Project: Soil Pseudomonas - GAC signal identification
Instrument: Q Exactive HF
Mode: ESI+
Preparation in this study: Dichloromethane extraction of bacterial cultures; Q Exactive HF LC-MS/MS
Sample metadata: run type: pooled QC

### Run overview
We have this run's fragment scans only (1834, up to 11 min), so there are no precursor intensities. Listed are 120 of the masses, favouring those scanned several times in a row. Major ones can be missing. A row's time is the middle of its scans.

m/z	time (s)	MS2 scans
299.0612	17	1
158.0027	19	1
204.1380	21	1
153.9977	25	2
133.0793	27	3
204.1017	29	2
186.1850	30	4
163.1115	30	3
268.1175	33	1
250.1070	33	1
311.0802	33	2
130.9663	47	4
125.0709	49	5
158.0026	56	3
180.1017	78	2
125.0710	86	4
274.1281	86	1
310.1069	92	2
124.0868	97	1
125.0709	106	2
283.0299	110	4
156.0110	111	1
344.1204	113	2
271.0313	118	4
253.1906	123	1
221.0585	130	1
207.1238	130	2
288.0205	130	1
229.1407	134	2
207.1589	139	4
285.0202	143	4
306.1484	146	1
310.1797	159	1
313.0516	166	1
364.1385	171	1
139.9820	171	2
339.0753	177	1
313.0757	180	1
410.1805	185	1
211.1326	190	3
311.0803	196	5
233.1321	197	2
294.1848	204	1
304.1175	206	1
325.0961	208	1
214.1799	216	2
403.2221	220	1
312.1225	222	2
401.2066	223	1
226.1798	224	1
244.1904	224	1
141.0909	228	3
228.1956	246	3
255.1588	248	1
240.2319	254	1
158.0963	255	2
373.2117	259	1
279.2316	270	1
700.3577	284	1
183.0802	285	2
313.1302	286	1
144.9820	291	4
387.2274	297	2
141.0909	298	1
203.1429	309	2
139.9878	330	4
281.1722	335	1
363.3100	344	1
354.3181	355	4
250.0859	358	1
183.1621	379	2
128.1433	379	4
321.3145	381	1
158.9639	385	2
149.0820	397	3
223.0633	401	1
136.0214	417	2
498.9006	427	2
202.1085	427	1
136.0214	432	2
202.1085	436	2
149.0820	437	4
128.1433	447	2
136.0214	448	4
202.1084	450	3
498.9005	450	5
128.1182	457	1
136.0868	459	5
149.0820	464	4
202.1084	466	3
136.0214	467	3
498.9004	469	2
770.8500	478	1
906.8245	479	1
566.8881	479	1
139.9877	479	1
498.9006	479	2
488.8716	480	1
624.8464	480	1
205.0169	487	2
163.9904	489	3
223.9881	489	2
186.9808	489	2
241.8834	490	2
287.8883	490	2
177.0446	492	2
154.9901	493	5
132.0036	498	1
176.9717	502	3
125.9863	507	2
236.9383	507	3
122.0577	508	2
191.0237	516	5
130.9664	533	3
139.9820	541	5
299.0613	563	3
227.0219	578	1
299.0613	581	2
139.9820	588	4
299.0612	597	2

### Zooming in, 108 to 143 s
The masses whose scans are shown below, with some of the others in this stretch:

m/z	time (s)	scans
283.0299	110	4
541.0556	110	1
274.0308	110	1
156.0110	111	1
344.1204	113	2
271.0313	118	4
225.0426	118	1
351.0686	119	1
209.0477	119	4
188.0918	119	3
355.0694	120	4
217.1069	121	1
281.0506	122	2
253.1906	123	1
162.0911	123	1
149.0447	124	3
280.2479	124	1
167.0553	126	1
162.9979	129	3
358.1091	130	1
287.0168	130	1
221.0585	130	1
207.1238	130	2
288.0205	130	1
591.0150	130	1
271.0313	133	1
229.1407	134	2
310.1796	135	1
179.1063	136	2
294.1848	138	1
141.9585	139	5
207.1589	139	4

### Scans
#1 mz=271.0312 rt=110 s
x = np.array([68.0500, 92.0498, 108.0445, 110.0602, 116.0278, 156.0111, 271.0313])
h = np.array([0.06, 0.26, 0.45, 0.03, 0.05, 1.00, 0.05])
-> sulfamethizole, C9H10N4O2S2, [M+H]+, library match (level 2). SMILES Cc1nnc(NS(=O)(=O)c2ccc(N)cc2)s1.
Assigned peaks: m/z 68.0500 C4H6N+; m/z 92.0498 C6H6N+ from *c1ccc(N)cc1; m/z 108.0445 C6H6NO+; m/z 110.0602 C6H8NO+; m/z 116.0278 C3H6N3S+; m/z 156.0111 C6H6NO2S+ from *S(=O)(=O)c1ccc(N)cc1; m/z 271.0313 C9H11N4O2S2+ (precursor)

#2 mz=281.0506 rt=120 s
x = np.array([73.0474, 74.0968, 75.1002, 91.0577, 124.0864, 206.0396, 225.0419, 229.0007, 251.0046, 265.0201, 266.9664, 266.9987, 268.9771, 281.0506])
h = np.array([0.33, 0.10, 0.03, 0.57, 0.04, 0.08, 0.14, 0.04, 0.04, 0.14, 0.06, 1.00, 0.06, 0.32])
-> Likely siloxane background ion. (p = 0.95)

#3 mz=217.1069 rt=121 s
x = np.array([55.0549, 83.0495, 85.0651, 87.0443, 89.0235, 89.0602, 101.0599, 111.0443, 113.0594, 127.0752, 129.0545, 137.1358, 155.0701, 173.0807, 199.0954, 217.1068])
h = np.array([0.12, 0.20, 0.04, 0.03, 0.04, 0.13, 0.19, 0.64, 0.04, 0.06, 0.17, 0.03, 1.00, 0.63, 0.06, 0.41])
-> [M+H]+ of C10H16O5; best candidate, uncertain: Lactone G (AA-DEG), O=C1CCCCC(=O)OCCOCCO1. (p = 0.62).
Possible structures for C10H16O5 [M+H]+ (probability): Lactone G (AA-DEG), O=C1CCCCC(=O)OCCOCCO1: 0.62; something else: 0.38
Assigned peaks: m/z 55.0549 C4H7+; m/z 83.0495 C5H7O+; m/z 89.0602 C4H9O2+; m/z 101.0599 C5H9O2+; m/z 111.0443 C6H7O2+; m/z 127.0752 C7H11O2+; m/z 129.0545 C6H9O3+; m/z 155.0701 C8H11O3+; m/z 173.0807 C8H13O4+; m/z 217.1068 C10H17O5+ (precursor)

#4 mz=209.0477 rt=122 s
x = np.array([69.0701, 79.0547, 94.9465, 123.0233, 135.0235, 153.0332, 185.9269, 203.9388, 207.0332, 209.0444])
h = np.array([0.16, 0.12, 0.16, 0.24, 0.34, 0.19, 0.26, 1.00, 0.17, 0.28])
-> Likely inorganic or metal-containing ion. A better scan would help confirm this. (p = 0.78)

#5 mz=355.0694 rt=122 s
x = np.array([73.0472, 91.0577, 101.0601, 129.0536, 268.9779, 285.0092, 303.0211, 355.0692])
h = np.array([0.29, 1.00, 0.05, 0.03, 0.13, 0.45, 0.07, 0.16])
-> Likely siloxane background ion. (p = 0.95)

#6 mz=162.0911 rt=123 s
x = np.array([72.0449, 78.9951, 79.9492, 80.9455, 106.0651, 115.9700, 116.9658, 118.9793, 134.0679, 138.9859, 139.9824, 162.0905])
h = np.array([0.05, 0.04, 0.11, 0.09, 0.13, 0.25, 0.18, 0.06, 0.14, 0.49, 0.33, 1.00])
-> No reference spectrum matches. No formula scored well. By mass alone: 106.0651 C7H8N+, 72.0449 C3H6NO+.

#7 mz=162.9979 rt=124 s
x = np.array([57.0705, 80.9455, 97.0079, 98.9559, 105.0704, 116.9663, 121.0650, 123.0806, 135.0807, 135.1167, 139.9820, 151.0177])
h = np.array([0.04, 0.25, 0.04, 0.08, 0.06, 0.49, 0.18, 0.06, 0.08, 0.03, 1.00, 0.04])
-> Likely inorganic or metal-containing ion. (p = 0.80)

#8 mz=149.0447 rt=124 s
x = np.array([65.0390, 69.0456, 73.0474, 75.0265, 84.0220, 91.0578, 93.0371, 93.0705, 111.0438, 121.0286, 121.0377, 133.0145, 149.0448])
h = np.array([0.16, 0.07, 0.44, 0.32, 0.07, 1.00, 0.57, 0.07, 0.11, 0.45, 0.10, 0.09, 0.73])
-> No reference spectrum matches. No formula scored well. By mass alone: 111.0438 C6H7O2+.

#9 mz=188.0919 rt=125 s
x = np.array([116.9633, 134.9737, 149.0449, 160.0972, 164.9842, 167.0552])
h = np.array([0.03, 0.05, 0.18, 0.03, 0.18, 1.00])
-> Likely siloxane background ion. (p = 0.95)

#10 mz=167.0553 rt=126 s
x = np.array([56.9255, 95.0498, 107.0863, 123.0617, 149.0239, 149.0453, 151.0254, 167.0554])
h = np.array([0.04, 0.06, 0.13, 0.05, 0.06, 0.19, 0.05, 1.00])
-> Likely siloxane background ion. (p = 0.95)

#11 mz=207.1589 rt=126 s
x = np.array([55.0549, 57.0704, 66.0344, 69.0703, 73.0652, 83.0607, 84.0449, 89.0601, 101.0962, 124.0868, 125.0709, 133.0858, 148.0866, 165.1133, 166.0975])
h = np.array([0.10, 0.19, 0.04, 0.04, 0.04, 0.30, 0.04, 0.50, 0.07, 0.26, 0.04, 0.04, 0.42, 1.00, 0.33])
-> C10H23O4+; most likely C10H22O4 as [M+H]+. No structure assigned.

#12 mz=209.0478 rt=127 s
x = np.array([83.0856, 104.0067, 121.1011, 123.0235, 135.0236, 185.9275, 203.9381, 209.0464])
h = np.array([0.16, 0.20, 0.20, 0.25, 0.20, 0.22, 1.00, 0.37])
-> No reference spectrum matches. No formula scored well. By mass alone: 83.0856 C6H11+.

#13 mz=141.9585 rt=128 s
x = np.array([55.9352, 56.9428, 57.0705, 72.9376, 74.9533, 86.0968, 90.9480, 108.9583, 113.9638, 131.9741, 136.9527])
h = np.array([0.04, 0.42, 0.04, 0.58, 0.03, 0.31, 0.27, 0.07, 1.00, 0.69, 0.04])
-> Likely inorganic or metal-containing ion. (p = 0.80)

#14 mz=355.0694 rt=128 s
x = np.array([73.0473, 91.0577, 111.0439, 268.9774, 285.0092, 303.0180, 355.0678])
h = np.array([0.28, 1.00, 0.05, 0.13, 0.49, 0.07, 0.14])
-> Likely siloxane background ion. (p = 0.95)

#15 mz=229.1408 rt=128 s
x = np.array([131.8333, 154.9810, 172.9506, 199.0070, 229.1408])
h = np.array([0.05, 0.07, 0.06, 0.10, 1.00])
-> Comes out with scan 11, and together they fit one molecule, C10H22O4, as [M+H]+ there and [M+Na]+ here. That would make the ion C10H22NaO4+.

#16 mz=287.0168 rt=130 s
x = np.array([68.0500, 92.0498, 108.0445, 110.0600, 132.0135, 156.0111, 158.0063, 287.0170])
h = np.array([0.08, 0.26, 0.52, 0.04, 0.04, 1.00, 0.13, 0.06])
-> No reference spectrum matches. No formula scored well. By mass alone: 108.0445 C6H6NO+, 68.0500 C4H6N+.

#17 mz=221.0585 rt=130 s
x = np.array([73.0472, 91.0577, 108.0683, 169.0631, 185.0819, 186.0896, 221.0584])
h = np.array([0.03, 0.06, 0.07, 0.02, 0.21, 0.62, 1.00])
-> C10H10ClN4+; most likely C10H9ClN4 as [M+H]+. No structure assigned. (p = 0.98).
Possible structures for C10H9ClN4 [M+H]+ (probability): 4-N-(6-chloropyridazin-3-yl)benzene-1,4-diamine, Nc1ccc(Nc2ccc(Cl)nn2)cc1: 0.29; 4-N-(5-chloropyrimidin-2-yl)benzene-1,4-diamine, Nc1ccc(Nc2ncc(Cl)cn2)cc1: 0.04; Nc1ccc(Nc2nccc(Cl)n2)cc1 (in silico): 0.03; something else: 0.64
Assigned peaks: m/z 108.0683 C6H8N2+•; m/z 185.0819 C10H9N4+; m/z 186.0896 C10H10N4+•; m/z 221.0584 C10H10ClN4+ (precursor)

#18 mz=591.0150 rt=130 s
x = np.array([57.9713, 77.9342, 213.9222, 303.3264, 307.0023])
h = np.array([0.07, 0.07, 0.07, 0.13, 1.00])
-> [2M+Na]+ of C10H9ClN4O2S, probably Sulfachloropyridazine, Nc1ccc(S(=O)(=O)Nc2ccc(Cl)nn2)cc1. This ion alone may not settle the call. (p = 0.84)

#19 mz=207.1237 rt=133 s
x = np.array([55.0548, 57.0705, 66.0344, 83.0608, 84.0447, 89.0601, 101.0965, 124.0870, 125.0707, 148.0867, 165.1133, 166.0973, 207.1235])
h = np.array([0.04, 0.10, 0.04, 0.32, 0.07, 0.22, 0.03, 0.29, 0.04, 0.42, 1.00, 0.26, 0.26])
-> Ion formula C10H15N4O+; adduct and structure open. (p = 0.95).
Assigned peaks: m/z 55.0548 C4H7+; m/z 57.0705 C4H9+; m/z 83.0608 C4H7N2+; m/z 84.0447 C4H6NO+; m/z 124.0870 C6H10N3+; m/z 148.0867 C8H10N3+; m/z 165.1133 C8H13N4+; m/z 166.0973 C8H12N3O+; m/z 207.1235 C10H15N4O+ (precursor)

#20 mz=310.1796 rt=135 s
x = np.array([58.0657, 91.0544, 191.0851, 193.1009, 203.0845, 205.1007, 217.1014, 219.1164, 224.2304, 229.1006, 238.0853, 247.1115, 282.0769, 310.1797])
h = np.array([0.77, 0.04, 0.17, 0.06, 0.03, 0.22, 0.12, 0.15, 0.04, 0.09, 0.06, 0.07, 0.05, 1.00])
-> Ion formula C20H24NO2+; adduct and structure open. (p = 1.00).
Assigned peaks: m/z 58.0657 C3H8N+; m/z 91.0544 C7H7+; m/z 191.0851 C15H11+; m/z 193.1009 C15H13+; m/z 205.1007 C16H13+; m/z 217.1014 C17H13+; m/z 219.1164 C17H15+; m/z 229.1006 C18H13+; m/z 247.1115 C18H15O+; m/z 310.1797 C20H24NO2+ (precursor)

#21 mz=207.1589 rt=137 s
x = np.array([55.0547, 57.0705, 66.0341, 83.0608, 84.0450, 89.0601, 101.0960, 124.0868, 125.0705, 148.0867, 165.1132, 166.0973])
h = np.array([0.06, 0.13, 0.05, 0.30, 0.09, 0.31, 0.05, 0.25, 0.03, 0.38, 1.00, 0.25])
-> C10H23O4+; most likely C10H22O4 as [M+H]+. No structure assigned. (p = 0.93). Likely class: Organooxygen compounds.
Assigned peaks: m/z 55.0547 C4H7+; m/z 57.0705 C4H9+; m/z 89.0601 C4H9O2+; m/z 101.0960 C6H13O+; m/z 165.1132 C7H17O4+

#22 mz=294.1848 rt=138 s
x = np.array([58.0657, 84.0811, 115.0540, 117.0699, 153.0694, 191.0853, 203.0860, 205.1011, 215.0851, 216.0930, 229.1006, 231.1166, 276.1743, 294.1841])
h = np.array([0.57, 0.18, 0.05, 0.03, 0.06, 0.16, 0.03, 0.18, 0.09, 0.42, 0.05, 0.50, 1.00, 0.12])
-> [M+H]+ of C20H23NO, probably E-10-Hydroxyamitriptyline, CN(C)CCC=C1c2ccccc2CC(O)c2ccccc21. (p = 0.72).
Possible structures for C20H23NO [M+H]+ (probability): E-10-Hydroxyamitriptyline, CN(C)CCC=C1c2ccccc2CC(O)c2ccccc21: 0.72; CN(C)CCCC1(O)c2ccccc2C=Cc2ccccc21: 0.05; something else: 0.23
Assigned peaks: m/z 58.0657 C3H8N+ dimethyliminium; m/z 84.0811 C5H10N+; m/z 115.0540 C9H7+; m/z 153.0694 C12H9+; m/z 191.0853 C15H11+; m/z 205.1011 C16H13+; m/z 216.0930 C17H12+•; m/z 231.1166 C18H15+; m/z 276.1743 C20H22N+; m/z 294.1841 C20H24NO+ (precursor)

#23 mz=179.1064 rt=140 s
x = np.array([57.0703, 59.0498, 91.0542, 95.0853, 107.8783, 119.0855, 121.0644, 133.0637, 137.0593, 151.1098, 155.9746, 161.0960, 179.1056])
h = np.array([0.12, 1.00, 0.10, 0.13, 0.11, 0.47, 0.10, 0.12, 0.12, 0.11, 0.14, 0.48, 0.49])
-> Ion formula C11H15O2+; adduct and structure open. (p = 1.00). Likely class: Organooxygen compounds. Possibly formed in the source.
Assigned peaks: m/z 57.0703 C4H9+; m/z 59.0498 C3H7O+; m/z 91.0542 C7H7+; m/z 95.0853 C7H11+; m/z 119.0855 C9H11+; m/z 121.0644 C8H9O+; m/z 137.0593 C8H9O2+; m/z 161.0960 C11H13O+; m/z 179.1056 C11H15O2+ (precursor)

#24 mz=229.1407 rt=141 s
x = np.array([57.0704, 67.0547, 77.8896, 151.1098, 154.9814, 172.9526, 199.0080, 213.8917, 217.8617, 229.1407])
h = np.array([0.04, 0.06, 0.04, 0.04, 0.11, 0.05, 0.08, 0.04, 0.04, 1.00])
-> This mass peaks at the same time as that of scan 11, and the two masses fit one molecule, C10H22O4, as [M+H]+ there and [M+Na]+ here. The ion is then C10H22NaO4+.

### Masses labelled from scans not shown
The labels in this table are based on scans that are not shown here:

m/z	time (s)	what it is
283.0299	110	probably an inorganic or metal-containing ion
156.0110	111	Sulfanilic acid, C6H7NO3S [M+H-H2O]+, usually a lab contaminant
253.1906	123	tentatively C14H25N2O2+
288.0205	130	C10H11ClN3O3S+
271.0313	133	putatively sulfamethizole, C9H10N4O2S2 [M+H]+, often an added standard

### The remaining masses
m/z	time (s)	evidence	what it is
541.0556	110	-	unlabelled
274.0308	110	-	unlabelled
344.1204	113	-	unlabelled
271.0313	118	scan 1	putatively sulfamethizole, C9H10N4O2S2 [M+H]+, often an added standard
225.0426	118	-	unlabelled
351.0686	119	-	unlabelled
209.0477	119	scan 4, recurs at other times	probably an inorganic or metal-containing ion (perhaps background, or a peak's tail)
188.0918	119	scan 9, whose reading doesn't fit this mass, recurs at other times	unlabelled (perhaps background, or a peak's tail)
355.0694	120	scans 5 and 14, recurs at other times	probably a siloxane background ion (perhaps background, or a peak's tail)
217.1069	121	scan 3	tentatively Lactone G (AA-DEG), C10H16O5 [M+H]+, usually a lab contaminant
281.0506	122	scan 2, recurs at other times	probably a siloxane background ion (perhaps background, or a peak's tail)
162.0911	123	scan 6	unlabelled
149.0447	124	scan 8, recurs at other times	unlabelled (perhaps background, or a peak's tail)
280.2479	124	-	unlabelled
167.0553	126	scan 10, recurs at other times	probably a siloxane background ion (perhaps background, or a peak's tail)
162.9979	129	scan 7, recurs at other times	probably an inorganic or metal-containing ion (perhaps background, or a peak's tail)
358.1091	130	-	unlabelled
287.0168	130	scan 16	unlabelled
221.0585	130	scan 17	probably C10H9ClN4 [M+H]+
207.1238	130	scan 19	C10H15N4O+
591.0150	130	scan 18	likely Sulfachloropyridazine, C10H9ClN4O2S [2M+Na]+, often an added standard
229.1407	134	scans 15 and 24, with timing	probably [M+Na]+ of the molecule that gives 207.1589 (C10H22O4)
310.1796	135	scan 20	C20H24NO2+
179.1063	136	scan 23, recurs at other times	C11H15O2+ (perhaps background, or a peak's tail)
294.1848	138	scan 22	likely E-10-Hydroxyamitriptyline, C20H23NO [M+H]+
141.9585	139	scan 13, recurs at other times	probably an inorganic or metal-containing ion (perhaps background, or a peak's tail)
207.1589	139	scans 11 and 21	probably C10H22O4 [M+H]+

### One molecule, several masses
- At 139 s, 2 masses probably come from one molecule, C10H22O4: 207.1589 [M+H]+ and 229.1407 [M+Na]+.